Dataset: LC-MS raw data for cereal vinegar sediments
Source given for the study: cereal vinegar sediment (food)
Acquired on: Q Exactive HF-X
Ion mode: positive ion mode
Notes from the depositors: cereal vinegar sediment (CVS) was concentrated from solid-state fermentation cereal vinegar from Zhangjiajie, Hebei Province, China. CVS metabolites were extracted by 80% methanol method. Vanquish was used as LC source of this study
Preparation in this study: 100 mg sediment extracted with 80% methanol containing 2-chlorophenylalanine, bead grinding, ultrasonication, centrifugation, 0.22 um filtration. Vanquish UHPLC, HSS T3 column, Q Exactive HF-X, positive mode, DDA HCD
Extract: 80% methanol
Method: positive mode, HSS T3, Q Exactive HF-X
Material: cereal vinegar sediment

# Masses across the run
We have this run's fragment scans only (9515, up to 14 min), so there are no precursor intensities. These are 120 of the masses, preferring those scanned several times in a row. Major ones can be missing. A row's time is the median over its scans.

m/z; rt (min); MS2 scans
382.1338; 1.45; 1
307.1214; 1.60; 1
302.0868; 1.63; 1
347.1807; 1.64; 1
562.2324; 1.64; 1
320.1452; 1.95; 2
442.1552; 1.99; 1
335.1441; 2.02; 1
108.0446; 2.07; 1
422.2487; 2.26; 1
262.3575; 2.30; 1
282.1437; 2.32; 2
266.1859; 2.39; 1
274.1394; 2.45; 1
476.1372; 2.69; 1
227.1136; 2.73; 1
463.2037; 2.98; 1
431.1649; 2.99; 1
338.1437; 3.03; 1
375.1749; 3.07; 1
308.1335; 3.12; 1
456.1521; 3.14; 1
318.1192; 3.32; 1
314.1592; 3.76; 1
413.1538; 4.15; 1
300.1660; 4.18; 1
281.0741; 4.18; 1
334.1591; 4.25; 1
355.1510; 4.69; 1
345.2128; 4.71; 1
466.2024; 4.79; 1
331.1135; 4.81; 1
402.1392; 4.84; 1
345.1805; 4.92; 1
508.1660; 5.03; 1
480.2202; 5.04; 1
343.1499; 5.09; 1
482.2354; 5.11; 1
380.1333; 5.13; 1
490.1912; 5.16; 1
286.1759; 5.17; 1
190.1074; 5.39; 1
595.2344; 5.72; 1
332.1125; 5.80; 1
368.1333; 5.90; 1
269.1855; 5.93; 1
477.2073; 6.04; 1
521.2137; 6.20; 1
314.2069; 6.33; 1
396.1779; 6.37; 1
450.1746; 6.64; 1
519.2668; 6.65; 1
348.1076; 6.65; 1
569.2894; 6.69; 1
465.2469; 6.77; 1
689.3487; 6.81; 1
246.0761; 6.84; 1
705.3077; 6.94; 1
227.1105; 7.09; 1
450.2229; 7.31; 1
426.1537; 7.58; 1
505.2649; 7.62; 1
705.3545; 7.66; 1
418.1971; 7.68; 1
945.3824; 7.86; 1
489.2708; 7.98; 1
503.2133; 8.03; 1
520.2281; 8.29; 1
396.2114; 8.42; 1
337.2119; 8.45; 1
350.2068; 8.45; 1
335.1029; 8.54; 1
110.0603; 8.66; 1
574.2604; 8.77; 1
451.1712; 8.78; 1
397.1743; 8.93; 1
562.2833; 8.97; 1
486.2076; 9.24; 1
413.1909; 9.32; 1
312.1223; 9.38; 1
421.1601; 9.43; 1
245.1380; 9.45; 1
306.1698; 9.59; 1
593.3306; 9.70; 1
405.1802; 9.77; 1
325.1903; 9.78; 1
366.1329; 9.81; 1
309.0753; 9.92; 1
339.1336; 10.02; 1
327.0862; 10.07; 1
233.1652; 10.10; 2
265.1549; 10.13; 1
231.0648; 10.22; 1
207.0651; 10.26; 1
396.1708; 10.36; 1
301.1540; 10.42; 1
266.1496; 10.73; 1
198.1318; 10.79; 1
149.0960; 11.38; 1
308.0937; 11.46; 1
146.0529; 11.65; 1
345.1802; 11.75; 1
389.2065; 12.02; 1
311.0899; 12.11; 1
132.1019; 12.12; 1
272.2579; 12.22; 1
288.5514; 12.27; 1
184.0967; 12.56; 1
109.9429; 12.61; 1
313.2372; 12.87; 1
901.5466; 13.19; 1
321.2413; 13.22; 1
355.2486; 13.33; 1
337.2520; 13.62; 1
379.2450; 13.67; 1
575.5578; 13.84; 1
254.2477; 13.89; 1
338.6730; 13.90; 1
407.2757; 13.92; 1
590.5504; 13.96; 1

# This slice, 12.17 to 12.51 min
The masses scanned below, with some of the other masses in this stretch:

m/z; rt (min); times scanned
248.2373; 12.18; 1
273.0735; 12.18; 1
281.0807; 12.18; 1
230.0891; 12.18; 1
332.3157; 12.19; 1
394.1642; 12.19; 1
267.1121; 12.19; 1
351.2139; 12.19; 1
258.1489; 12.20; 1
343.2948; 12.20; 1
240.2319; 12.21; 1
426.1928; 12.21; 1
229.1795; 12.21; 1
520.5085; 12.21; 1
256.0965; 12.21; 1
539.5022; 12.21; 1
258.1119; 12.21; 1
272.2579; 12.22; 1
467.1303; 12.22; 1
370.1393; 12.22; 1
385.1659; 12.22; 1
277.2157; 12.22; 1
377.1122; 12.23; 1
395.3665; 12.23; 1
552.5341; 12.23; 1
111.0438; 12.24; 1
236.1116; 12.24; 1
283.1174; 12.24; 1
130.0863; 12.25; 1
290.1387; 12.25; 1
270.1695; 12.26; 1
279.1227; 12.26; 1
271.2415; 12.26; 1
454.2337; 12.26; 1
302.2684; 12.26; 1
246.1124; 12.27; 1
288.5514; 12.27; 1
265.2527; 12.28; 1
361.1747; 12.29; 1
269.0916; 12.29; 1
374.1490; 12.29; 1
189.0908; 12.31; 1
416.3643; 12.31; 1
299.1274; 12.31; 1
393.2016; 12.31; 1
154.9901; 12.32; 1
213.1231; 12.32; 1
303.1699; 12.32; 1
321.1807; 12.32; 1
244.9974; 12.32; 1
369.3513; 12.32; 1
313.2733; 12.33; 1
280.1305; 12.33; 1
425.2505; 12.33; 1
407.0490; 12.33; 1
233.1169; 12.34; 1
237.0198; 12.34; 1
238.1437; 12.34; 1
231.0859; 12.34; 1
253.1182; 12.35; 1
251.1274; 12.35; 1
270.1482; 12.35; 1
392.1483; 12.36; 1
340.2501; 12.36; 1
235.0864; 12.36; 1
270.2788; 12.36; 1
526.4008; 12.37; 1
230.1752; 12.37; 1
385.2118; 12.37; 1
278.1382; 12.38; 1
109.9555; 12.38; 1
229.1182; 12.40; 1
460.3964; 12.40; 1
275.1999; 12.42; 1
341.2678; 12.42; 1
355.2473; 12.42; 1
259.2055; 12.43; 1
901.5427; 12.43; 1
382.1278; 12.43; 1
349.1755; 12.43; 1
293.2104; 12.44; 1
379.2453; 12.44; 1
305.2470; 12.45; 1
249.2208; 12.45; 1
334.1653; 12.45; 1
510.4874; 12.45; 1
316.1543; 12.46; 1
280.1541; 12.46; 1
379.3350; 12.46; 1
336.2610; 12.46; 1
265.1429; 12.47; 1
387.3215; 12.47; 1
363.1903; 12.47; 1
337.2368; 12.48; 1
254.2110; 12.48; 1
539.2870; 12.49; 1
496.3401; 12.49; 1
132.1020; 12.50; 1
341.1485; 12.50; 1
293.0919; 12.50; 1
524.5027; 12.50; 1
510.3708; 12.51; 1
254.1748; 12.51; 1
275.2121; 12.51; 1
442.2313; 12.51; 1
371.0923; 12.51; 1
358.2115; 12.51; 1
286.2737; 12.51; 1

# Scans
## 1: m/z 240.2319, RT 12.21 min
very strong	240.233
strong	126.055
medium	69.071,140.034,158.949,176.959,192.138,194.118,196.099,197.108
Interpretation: Tentative composition C15H30NO+. This spectrum alone may not be enough to confirm it.

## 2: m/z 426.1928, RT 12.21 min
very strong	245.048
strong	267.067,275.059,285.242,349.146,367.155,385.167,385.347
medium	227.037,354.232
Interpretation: Formula: undetermined. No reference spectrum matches.

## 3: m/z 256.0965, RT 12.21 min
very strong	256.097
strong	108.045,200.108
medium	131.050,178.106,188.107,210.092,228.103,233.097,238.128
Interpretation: Composition C15H14NO3+; not identified further.
Assigned peaks: 108.045: C6H6NO+ loss of C9H8O2 | 131.050: C9H7O+ loss of C6H7NO2 | 200.108: C13H14NO+ loss of C2O2 | 210.092: C14H12NO+ loss of CH2O2 | 228.103: C14H14NO2+ loss of CO | 256.097: precursor

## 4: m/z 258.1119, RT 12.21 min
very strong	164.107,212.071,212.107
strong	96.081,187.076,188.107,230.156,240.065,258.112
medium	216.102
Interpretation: Tentative composition C15H16NO3+.
Assigned peaks: 96.081: C6H10N+ loss of C9H6O3 | 187.076: C12H11O2+ loss of C3H5NO | 188.107: C12H14NO+ loss of C3H2O2 | 212.071: C13H10NO2+ loss of C2H6O | 212.107: C14H14NO+ loss of CH2O2 | 216.102: C13H14NO2+ loss of C2H2O | 258.112: precursor

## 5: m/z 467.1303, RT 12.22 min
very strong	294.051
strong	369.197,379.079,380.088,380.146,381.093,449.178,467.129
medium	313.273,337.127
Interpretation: Formula: undetermined. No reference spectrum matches.

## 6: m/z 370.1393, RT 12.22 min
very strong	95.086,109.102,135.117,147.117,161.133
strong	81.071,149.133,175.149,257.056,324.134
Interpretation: C19H20N3O5+ fits the precursor's mass; [M+H]+ of C19H19N3O5. Structure not assigned.
Assigned peaks: 81.071: C6H9+ | 95.086: C7H11+ | 109.102: C8H13+ | 135.117: C10H15+ | 147.117: C11H15+ | 257.056: C13H9N2O4+ loss of C6H11NO

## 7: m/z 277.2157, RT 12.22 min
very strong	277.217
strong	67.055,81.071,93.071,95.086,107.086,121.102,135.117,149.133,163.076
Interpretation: Composition C18H29O2+; not identified further. Likely class: Fatty Acyls.
Assigned peaks: 67.055: C5H7+ | 81.071: C6H9+ loss of C12H20O2 | 93.071: C7H9+ loss of C11H20O2 | 95.086: C7H11+ loss of C11H18O2 | 107.086: C8H11+ loss of C10H18O2 | 121.102: C9H13+ loss of C9H16O2 | 135.117: C10H15+ loss of C8H14O2 | 149.133: C11H17+ loss of C7H12O2 | 163.076: C10H11O2+ loss of C8H18 | 277.217: precursor

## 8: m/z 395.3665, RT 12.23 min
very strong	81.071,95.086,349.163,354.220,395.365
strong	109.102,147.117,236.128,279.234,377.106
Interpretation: Fragments with one fitting formula: 147.117 C11H15+, 109.102 C8H13+, 95.086 C7H11+, 81.071 C6H9+. Formula: undetermined. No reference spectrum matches.

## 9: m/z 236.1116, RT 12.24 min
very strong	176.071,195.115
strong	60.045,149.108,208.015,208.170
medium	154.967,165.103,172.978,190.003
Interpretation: Fragments with one fitting formula: 60.045 C2H6NO+. Formula: undetermined. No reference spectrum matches.

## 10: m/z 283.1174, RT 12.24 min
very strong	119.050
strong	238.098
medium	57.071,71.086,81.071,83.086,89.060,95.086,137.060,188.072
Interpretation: Ion C14H19O6+, likely [M+H]+ of C14H18O6; structure open.
Assigned peaks: 57.071: C4H9+ | 71.086: C5H11+ | 81.071: C6H9+ | 83.086: C6H11+ | 89.060: C4H9O2+ loss of C10H10O4 | 95.086: C7H11+ loss of C7H8O6 | 119.050: C8H7O+ loss of C6H12O5 | 137.060: C8H9O2+ loss of C6H10O4

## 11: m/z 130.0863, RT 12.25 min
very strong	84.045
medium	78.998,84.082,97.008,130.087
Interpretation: Composition C6H12NO2+; not identified further.
Assigned peaks: 84.045: C4H6NO+ loss of C2H6O | 84.082: C5H10N+ loss of CH2O2 | 130.087: precursor

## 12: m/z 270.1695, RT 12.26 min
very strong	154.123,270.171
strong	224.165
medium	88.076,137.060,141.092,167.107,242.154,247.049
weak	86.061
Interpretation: Ion C14H24NO4+, likely [M+H]+ of C14H23NO4; structure open.
Assigned peaks: 86.061: C4H8NO+ loss of C10H16O3 | 88.076: C4H10NO+ loss of C10H14O3 | 137.060: C8H9O2+ loss of C6H15NO2 | 141.092: C8H13O2+ loss of C6H11NO2 | 154.123: C9H16NO+ loss of C5H8O3 | 167.107: C10H15O2+ loss of C4H9NO2 | 224.165: C13H22NO2+ loss of CH2O2 | 270.171: precursor

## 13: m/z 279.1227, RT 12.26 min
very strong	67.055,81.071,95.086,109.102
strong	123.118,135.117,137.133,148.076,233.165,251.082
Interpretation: Formula candidates: C15H19O5+ 0.67. If right, neutral C15H18O5, [M+H]+. Assuming C15H19O5+: assigned ions: 135.117 C10H15+, 123.118 C9H15+, 109.102 C8H13+, 95.086 C7H11+, 81.071 C6H9+, 67.055 C5H7+. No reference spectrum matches.

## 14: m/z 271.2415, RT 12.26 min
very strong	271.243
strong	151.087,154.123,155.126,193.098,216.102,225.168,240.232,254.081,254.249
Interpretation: Formula: undetermined. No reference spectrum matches.

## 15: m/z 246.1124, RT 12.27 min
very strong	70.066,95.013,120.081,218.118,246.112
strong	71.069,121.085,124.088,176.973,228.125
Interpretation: Precursor loses CO to 218.118. Formula candidates: C14H16NO3+ 0.92. If right, neutral C14H15NO3, [M+H]+. Assuming C14H16NO3+: fragment formulas: 218.118 C13H16NO2+, 120.081 C8H10N+, 95.013 C5H3O2+, 70.066 C4H8N+. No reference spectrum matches.

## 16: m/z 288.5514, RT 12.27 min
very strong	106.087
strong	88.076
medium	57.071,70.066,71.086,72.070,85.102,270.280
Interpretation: Fragments with one fitting formula: 88.076 C4H10NO+, 85.102 C6H13+, 71.086 C5H11+, 57.071 C4H9+. Formula: undetermined. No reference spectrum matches.

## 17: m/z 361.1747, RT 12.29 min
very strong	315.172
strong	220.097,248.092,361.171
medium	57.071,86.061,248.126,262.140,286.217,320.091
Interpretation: Precursor loses CH2O2 to 315.172. Fragments with one fitting formula: 86.061 C4H8NO+. Formula: undetermined. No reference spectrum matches.

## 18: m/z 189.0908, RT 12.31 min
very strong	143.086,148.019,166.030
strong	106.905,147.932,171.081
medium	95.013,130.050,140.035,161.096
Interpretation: Ion C12H13O2+, likely [M+H]+ of C12H12O2; structure open.

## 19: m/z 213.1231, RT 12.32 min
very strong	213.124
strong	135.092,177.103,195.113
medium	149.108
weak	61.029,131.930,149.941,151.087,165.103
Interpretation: Composition C10H17N2O3+; not identified further.
Assigned peaks: 61.029: C2H5O2+ loss of C8H12N2O | 135.092: C8H11N2+ loss of C2H6O3 | 149.108: C9H13N2+ loss of CH2O2 + H2O | 151.087: C8H11N2O+ loss of C2H6O2 | 165.103: C9H13N2O+ loss of CH4O2 | 177.103: C10H13N2O+ loss of 2 H2O | 195.113: C10H15N2O2+ loss of H2O | 213.124: precursor

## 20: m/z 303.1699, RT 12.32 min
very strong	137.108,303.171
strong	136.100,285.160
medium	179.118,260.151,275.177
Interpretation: Composition C17H23N2O3+; not identified further.
Assigned peaks: 136.100: C8H12N2+• | 137.108: C8H13N2+ loss of C9H10O3 | 179.118: C10H15N2O+ loss of C7H8O2 | 275.177: C16H23N2O2+ loss of CO | 285.160: C17H21N2O2+ loss of H2O | 303.171: precursor

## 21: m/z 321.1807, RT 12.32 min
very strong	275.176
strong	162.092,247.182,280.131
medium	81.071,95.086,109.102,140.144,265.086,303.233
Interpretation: Composition C17H25N2O4+; not identified further.
Assigned peaks: 81.071: C6H9+ | 95.086: C7H11+ | 109.102: C8H13+ | 140.144: C9H18N+ loss of C8H7NO4 | 162.092: C10H12NO+ loss of C7H13NO3 | 247.182: C15H23N2O+ loss of C2H2O3 | 275.176: C16H23N2O2+ loss of CH2O2

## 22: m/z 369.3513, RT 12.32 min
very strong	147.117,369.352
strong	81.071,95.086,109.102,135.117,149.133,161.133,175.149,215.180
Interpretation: Composition C27H45+; not identified further.
Assigned peaks: 81.071: C6H9+ | 95.086: C7H11+ | 109.102: C8H13+ | 135.117: C10H15+ | 147.117: C11H15+ | 149.133: C11H17+ | 161.133: C12H17+ | 175.149: C13H19+ loss of C14H26 | 215.180: C16H23+ loss of C11H22 | 369.352: precursor

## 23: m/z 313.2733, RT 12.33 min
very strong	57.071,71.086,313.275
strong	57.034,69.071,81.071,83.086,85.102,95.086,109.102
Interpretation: Composition C19H37O3+; not identified further.
Assigned peaks: 57.034: C3H5O+ | 57.071: C4H9+ | 69.071: C5H9+ | 71.086: C5H11+ | 81.071: C6H9+ | 83.086: C6H11+ | 85.102: C6H13+ | 95.086: C7H11+ | 109.102: C8H13+ | 313.275: precursor

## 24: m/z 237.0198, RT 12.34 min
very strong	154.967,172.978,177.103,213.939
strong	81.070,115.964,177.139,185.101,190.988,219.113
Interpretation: Formula: undetermined. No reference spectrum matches.

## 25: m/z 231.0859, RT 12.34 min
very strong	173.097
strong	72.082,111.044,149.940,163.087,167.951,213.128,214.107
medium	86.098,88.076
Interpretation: Fragments with one fitting formula: 88.076 C4H10NO+, 72.082 C4H10N+. Formula: undetermined. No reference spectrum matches.

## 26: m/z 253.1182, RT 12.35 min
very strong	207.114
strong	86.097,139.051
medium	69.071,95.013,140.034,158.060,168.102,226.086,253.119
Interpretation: Ion C12H17N2O4+, likely [M+H]+ of C12H16N2O4; structure open. Likely class: Carboxylic acids and derivatives.
Assigned peaks: 69.071: C5H9+ loss of C7H8N2O4 | 86.097: C5H12N+ loss of C7H5NO4 | 95.013: C5H3O2+ loss of C7H14N2O2 | 139.051: C6H7N2O2+ loss of C6H10O2 | 140.034: C6H6NO3+ loss of C6H11NO | 158.060: C10H8NO+ | 168.102: C9H14NO2+ loss of C3H3NO2 | 207.114: C11H15N2O2+ loss of CH2O2 | 253.119: precursor
Structure candidates for C12H16N2O4 [M+H]+, most likely first: CCC(C)C(NC(=O)c1ncccc1O)C(=O)O (0.44) | CCC(C)C(NC(=O)c1ccc[nH]c1=O)C(=O)O (0.04) | not listed (0.52)

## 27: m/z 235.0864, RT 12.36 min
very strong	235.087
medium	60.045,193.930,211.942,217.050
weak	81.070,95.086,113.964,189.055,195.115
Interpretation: Fragments with one fitting formula: 95.086 C7H11+, 81.070 C6H9+, 60.045 C2H6NO+. Formula: undetermined. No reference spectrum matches.

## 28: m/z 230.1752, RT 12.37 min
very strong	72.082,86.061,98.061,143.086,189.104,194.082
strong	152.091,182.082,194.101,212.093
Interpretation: Ion C12H24NO3+, likely [M+H]+ of C12H23NO3; structure open.

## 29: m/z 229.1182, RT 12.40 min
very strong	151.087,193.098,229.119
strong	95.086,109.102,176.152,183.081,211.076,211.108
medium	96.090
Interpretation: Ion C10H17N2O4+, likely [M+H]+ of C10H16N2O4; structure open.
Assigned peaks: 95.086: C7H11+ loss of C3H6N2O4 | 109.102: C8H13+ loss of C2H4N2O4 | 151.087: C8H11N2O+ loss of C2H6O3 | 193.098: C10H13N2O2+ loss of 2 H2O | 211.108: C10H15N2O3+ loss of H2O | 229.119: precursor

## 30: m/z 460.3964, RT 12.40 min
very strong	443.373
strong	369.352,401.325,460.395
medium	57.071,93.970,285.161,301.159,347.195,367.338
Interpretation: Precursor loses NH3 to 443.373, C3H9N to 401.325. Fragments with one fitting formula: 57.071 C4H9+. Formula: undetermined. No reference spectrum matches.

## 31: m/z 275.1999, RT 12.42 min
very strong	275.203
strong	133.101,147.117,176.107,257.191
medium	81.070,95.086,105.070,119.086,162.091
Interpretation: Composition C18H27O2+; not identified further.
Assigned peaks: 81.070: C6H9+ loss of C12H18O2 | 95.086: C7H11+ loss of C11H16O2 | 105.070: C8H9+ loss of C10H18O2 | 119.086: C9H11+ loss of C9H16O2 | 133.101: C10H13+ loss of C8H14O2 | 147.117: C11H15+ loss of C7H12O2 | 257.191: C18H25O+ loss of H2O | 275.203: precursor

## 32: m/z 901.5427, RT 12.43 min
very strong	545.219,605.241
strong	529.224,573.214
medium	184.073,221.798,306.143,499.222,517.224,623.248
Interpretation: Ion C55H73N4O7+, likely [M+H]+ of C55H72N4O7; structure open.
Assigned peaks: 499.222: C25H31N4O7+ | 529.224: C32H33O7+ | 545.219: C33H29N4O4+ | 573.214: C34H29N4O5+ | 605.241: C35H33N4O6+

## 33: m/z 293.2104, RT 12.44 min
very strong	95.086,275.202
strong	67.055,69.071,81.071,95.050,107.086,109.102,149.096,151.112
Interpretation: Composition C18H29O3+; not identified further. Possibly formed in the source.
Assigned peaks: 67.055: C5H7+ | 69.071: C5H9+ | 81.071: C6H9+ | 95.050: C6H7O+ loss of C12H22O2 | 95.086: C7H11+ loss of C11H18O3 | 107.086: C8H11+ loss of C10H18O3 | 109.102: C8H13+ loss of C10H16O3 | 149.096: C10H13O+ loss of C8H16O2 | 151.112: C10H15O+ loss of C8H14O2 | 275.202: C18H27O2+ loss of H2O

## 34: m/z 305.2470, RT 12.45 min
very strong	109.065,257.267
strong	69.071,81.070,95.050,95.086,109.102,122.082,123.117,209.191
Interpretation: Composition C20H33O2+; not identified further.
Assigned peaks: 69.071: C5H9+ | 81.070: C6H9+ | 95.050: C6H7O+ | 95.086: C7H11+ | 109.065: C7H9O+ loss of C13H24O | 109.102: C8H13+ loss of C12H20O2 | 123.117: C9H15+ loss of C11H18O2 | 209.191: C14H25O+ loss of C6H8O

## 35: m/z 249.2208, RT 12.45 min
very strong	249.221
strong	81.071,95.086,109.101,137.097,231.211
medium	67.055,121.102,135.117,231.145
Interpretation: Composition C17H29O+; not identified further.
Assigned peaks: 67.055: C5H7+ loss of C12H22O | 81.071: C6H9+ loss of C11H20O | 95.086: C7H11+ loss of C10H18O | 109.101: C8H13+ loss of C9H16O | 121.102: C9H13+ loss of C8H16O | 135.117: C10H15+ loss of C7H14O | 137.097: C9H13O+ loss of C8H16 | 231.211: C17H27+ loss of H2O | 249.221: precursor

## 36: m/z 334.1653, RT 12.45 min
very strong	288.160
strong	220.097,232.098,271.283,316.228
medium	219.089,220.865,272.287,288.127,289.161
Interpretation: Ion C18H24NO5+, likely [M+H]+ of C18H23NO5; structure open.
Assigned peaks: 220.097: C12H14NO3+ loss of C6H10O2 | 232.098: C13H14NO3+ loss of C5H10O2 | 288.160: C17H22NO3+ loss of CH2O2

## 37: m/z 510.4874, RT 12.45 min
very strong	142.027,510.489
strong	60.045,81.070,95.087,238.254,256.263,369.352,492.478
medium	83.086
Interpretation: Composition C32H64NO3+; not identified further.
Assigned peaks: 60.045: C2H6NO+ | 81.070: C6H9+ | 83.086: C6H11+ | 95.087: C7H11+ | 238.254: C16H32N+ | 492.478: C32H62NO2+ loss of H2O | 510.489: precursor

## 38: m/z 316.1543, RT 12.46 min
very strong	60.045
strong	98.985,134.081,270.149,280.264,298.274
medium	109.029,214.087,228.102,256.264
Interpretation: Composition C18H22NO4+; not identified further.
Assigned peaks: 60.045: C2H6NO+ | 109.029: C6H5O2+ | 134.081: C5H12NO3+ loss of C13H10O | 214.087: C13H12NO2+ loss of C5H10O2 | 228.102: C14H14NO2+ loss of C4H8O2 | 270.149: C17H20NO2+ loss of CH2O2

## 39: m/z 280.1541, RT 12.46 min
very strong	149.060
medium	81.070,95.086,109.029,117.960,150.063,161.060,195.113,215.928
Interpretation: Composition C15H22NO4+; not identified further.
Assigned peaks: 81.070: C6H9+ loss of C9H13NO4 | 95.086: C7H11+ loss of C8H11NO4 | 109.029: C6H5O2+ loss of C9H17NO2 | 149.060: C9H9O2+ loss of C6H13NO2 | 161.060: C10H9O2+ loss of C5H13NO2

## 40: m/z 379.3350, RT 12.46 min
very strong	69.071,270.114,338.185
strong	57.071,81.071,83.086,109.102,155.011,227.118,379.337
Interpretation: Fragments with one fitting formula: 109.102 C8H13+, 83.086 C6H11+, 81.071 C6H9+, 69.071 C5H9+, 57.071 C4H9+. Formula: undetermined. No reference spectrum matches.

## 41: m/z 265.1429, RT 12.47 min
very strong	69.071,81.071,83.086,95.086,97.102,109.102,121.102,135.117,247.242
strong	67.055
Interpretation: Composition C15H21O4+; not identified further.
Assigned peaks: 67.055: C5H7+ loss of C10H14O4 | 69.071: C5H9+ loss of C10H12O4 | 81.071: C6H9+ loss of C9H12O4 | 83.086: C6H11+ loss of C9H10O4 | 95.086: C7H11+ loss of C8H10O4 | 97.102: C7H13+ loss of C8H8O4 | 109.102: C8H13+ loss of C7H8O4 | 121.102: C9H13+ loss of C6H8O4 | 135.117: C10H15+ loss of C5H6O4

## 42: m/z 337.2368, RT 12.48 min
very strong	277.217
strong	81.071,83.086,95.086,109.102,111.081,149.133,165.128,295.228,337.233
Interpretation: Composition C20H33O4+; not identified further.
Assigned peaks: 81.071: C6H9+ | 83.086: C6H11+ | 95.086: C7H11+ | 109.102: C8H13+ | 111.081: C7H11O+ | 149.133: C11H17+ loss of C9H16O4 | 165.128: C11H17O+ loss of C9H16O3 | 277.217: C18H29O2+ loss of C2H4O2 | 295.228: C18H31O3+ loss of C2H2O

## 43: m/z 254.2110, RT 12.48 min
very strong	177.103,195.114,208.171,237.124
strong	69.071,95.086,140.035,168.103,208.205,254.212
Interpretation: Composition C15H28NO2+; not identified further.
Assigned peaks: 69.071: C5H9+ loss of C10H19NO2 | 95.086: C7H11+ loss of C8H17NO2 | 168.103: C9H14NO2+ loss of C6H14 | 208.171: C13H22NO+ loss of C2H6O | 254.212: precursor

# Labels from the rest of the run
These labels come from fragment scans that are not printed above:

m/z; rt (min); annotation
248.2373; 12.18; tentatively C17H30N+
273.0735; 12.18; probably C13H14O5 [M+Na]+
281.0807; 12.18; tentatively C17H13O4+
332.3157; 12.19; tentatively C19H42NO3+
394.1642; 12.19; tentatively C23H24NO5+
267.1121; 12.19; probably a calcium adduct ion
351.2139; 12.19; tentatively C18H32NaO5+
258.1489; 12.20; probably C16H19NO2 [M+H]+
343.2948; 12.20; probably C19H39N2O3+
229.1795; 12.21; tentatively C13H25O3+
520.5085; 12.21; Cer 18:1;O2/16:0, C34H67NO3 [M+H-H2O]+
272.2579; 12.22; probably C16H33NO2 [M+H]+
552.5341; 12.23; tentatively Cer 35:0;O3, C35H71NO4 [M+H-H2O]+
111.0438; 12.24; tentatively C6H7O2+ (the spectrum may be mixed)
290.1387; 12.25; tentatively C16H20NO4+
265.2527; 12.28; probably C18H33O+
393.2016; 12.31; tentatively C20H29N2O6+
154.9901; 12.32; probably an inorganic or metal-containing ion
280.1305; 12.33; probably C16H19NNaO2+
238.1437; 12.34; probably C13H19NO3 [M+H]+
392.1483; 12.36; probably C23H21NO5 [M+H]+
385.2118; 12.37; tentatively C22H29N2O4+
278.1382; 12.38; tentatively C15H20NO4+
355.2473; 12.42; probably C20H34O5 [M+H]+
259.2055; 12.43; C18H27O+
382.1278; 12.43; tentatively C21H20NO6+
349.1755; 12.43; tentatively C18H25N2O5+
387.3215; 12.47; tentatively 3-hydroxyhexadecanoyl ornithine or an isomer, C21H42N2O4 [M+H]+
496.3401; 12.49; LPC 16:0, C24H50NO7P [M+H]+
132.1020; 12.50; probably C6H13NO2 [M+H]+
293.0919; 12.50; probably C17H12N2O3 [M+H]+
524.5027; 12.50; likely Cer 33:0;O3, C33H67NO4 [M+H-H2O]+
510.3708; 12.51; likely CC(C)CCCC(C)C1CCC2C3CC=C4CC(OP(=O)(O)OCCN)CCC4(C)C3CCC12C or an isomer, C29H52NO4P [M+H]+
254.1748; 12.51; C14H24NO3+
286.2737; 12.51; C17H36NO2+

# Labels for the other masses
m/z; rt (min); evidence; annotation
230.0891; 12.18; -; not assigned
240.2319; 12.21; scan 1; tentatively C15H30NO+
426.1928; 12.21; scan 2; not assigned
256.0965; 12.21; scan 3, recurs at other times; C15H14NO3+ (perhaps background, or a peak's tail)
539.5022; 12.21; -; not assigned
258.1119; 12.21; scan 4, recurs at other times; tentatively C15H16NO3+ (perhaps background, or a peak's tail)
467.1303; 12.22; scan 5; not assigned
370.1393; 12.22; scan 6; probably C19H19N3O5 [M+H]+
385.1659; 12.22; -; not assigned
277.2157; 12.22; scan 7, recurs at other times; C18H29O2+ (perhaps background, or a peak's tail)
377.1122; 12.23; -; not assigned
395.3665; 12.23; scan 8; not assigned
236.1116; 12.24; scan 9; not assigned
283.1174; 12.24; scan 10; probably C14H18O6 [M+H]+
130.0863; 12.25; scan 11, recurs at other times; C6H12NO2+ (perhaps background, or a peak's tail)
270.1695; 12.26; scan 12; probably C14H23NO4 [M+H]+
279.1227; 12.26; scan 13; not assigned
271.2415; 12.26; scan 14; not assigned
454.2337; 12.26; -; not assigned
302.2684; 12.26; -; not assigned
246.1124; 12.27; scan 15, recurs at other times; not assigned (perhaps background, or a peak's tail)
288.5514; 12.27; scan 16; not assigned
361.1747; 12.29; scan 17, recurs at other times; not assigned (perhaps background, or a peak's tail)
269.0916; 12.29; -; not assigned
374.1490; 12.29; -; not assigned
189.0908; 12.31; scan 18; probably C12H12O2 [M+H]+
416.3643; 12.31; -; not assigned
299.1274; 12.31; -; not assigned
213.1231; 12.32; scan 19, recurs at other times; C10H17N2O3+ (perhaps background, or a peak's tail)
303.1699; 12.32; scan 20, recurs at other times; C17H23N2O3+ (perhaps background, or a peak's tail)
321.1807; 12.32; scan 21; C17H25N2O4+
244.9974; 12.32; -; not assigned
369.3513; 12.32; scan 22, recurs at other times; C27H45+ (perhaps background, or a peak's tail)
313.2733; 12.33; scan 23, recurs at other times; C19H37O3+ (perhaps background, or a peak's tail)
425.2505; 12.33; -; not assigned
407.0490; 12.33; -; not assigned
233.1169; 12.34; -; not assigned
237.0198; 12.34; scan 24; not assigned
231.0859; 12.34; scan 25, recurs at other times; not assigned (perhaps background, or a peak's tail)
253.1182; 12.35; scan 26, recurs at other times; probably C12H16N2O4 [M+H]+ (perhaps background, or a peak's tail)
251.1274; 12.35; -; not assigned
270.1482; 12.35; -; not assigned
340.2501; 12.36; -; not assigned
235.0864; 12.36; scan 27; not assigned
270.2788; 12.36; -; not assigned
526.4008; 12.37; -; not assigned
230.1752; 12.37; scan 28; probably C12H23NO3 [M+H]+
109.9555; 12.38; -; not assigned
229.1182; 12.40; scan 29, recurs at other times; probably C10H16N2O4 [M+H]+ (perhaps background, or a peak's tail)
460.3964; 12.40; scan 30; not assigned
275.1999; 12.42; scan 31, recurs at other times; C18H27O2+ (perhaps background, or a peak's tail)
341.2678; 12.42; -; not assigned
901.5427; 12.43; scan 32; probably C55H72N4O7 [M+H]+
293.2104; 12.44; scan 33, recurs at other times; C18H29O3+ (perhaps background, or a peak's tail)
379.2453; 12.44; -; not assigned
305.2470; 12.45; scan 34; C20H33O2+
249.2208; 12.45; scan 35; C17H29O+
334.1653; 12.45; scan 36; probably C18H23NO5 [M+H]+
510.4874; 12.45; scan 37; C32H64NO3+
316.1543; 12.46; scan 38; C18H22NO4+
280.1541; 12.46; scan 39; C15H22NO4+
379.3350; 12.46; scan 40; not assigned
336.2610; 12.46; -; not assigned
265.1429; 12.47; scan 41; C15H21O4+
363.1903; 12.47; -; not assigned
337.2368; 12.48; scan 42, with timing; probably [M+H-H2O]+ of the molecule that gives 355.2473 (C20H34O5)
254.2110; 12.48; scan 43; C15H28NO2+
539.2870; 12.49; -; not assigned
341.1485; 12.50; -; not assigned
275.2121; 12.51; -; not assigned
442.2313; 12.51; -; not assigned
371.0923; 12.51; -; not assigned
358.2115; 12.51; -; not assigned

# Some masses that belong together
- At 12.42 min, 2 masses probably come from one molecule, C20H34O5: 355.2473 [M+H]+ and 337.2368 [M+H-H2O]+.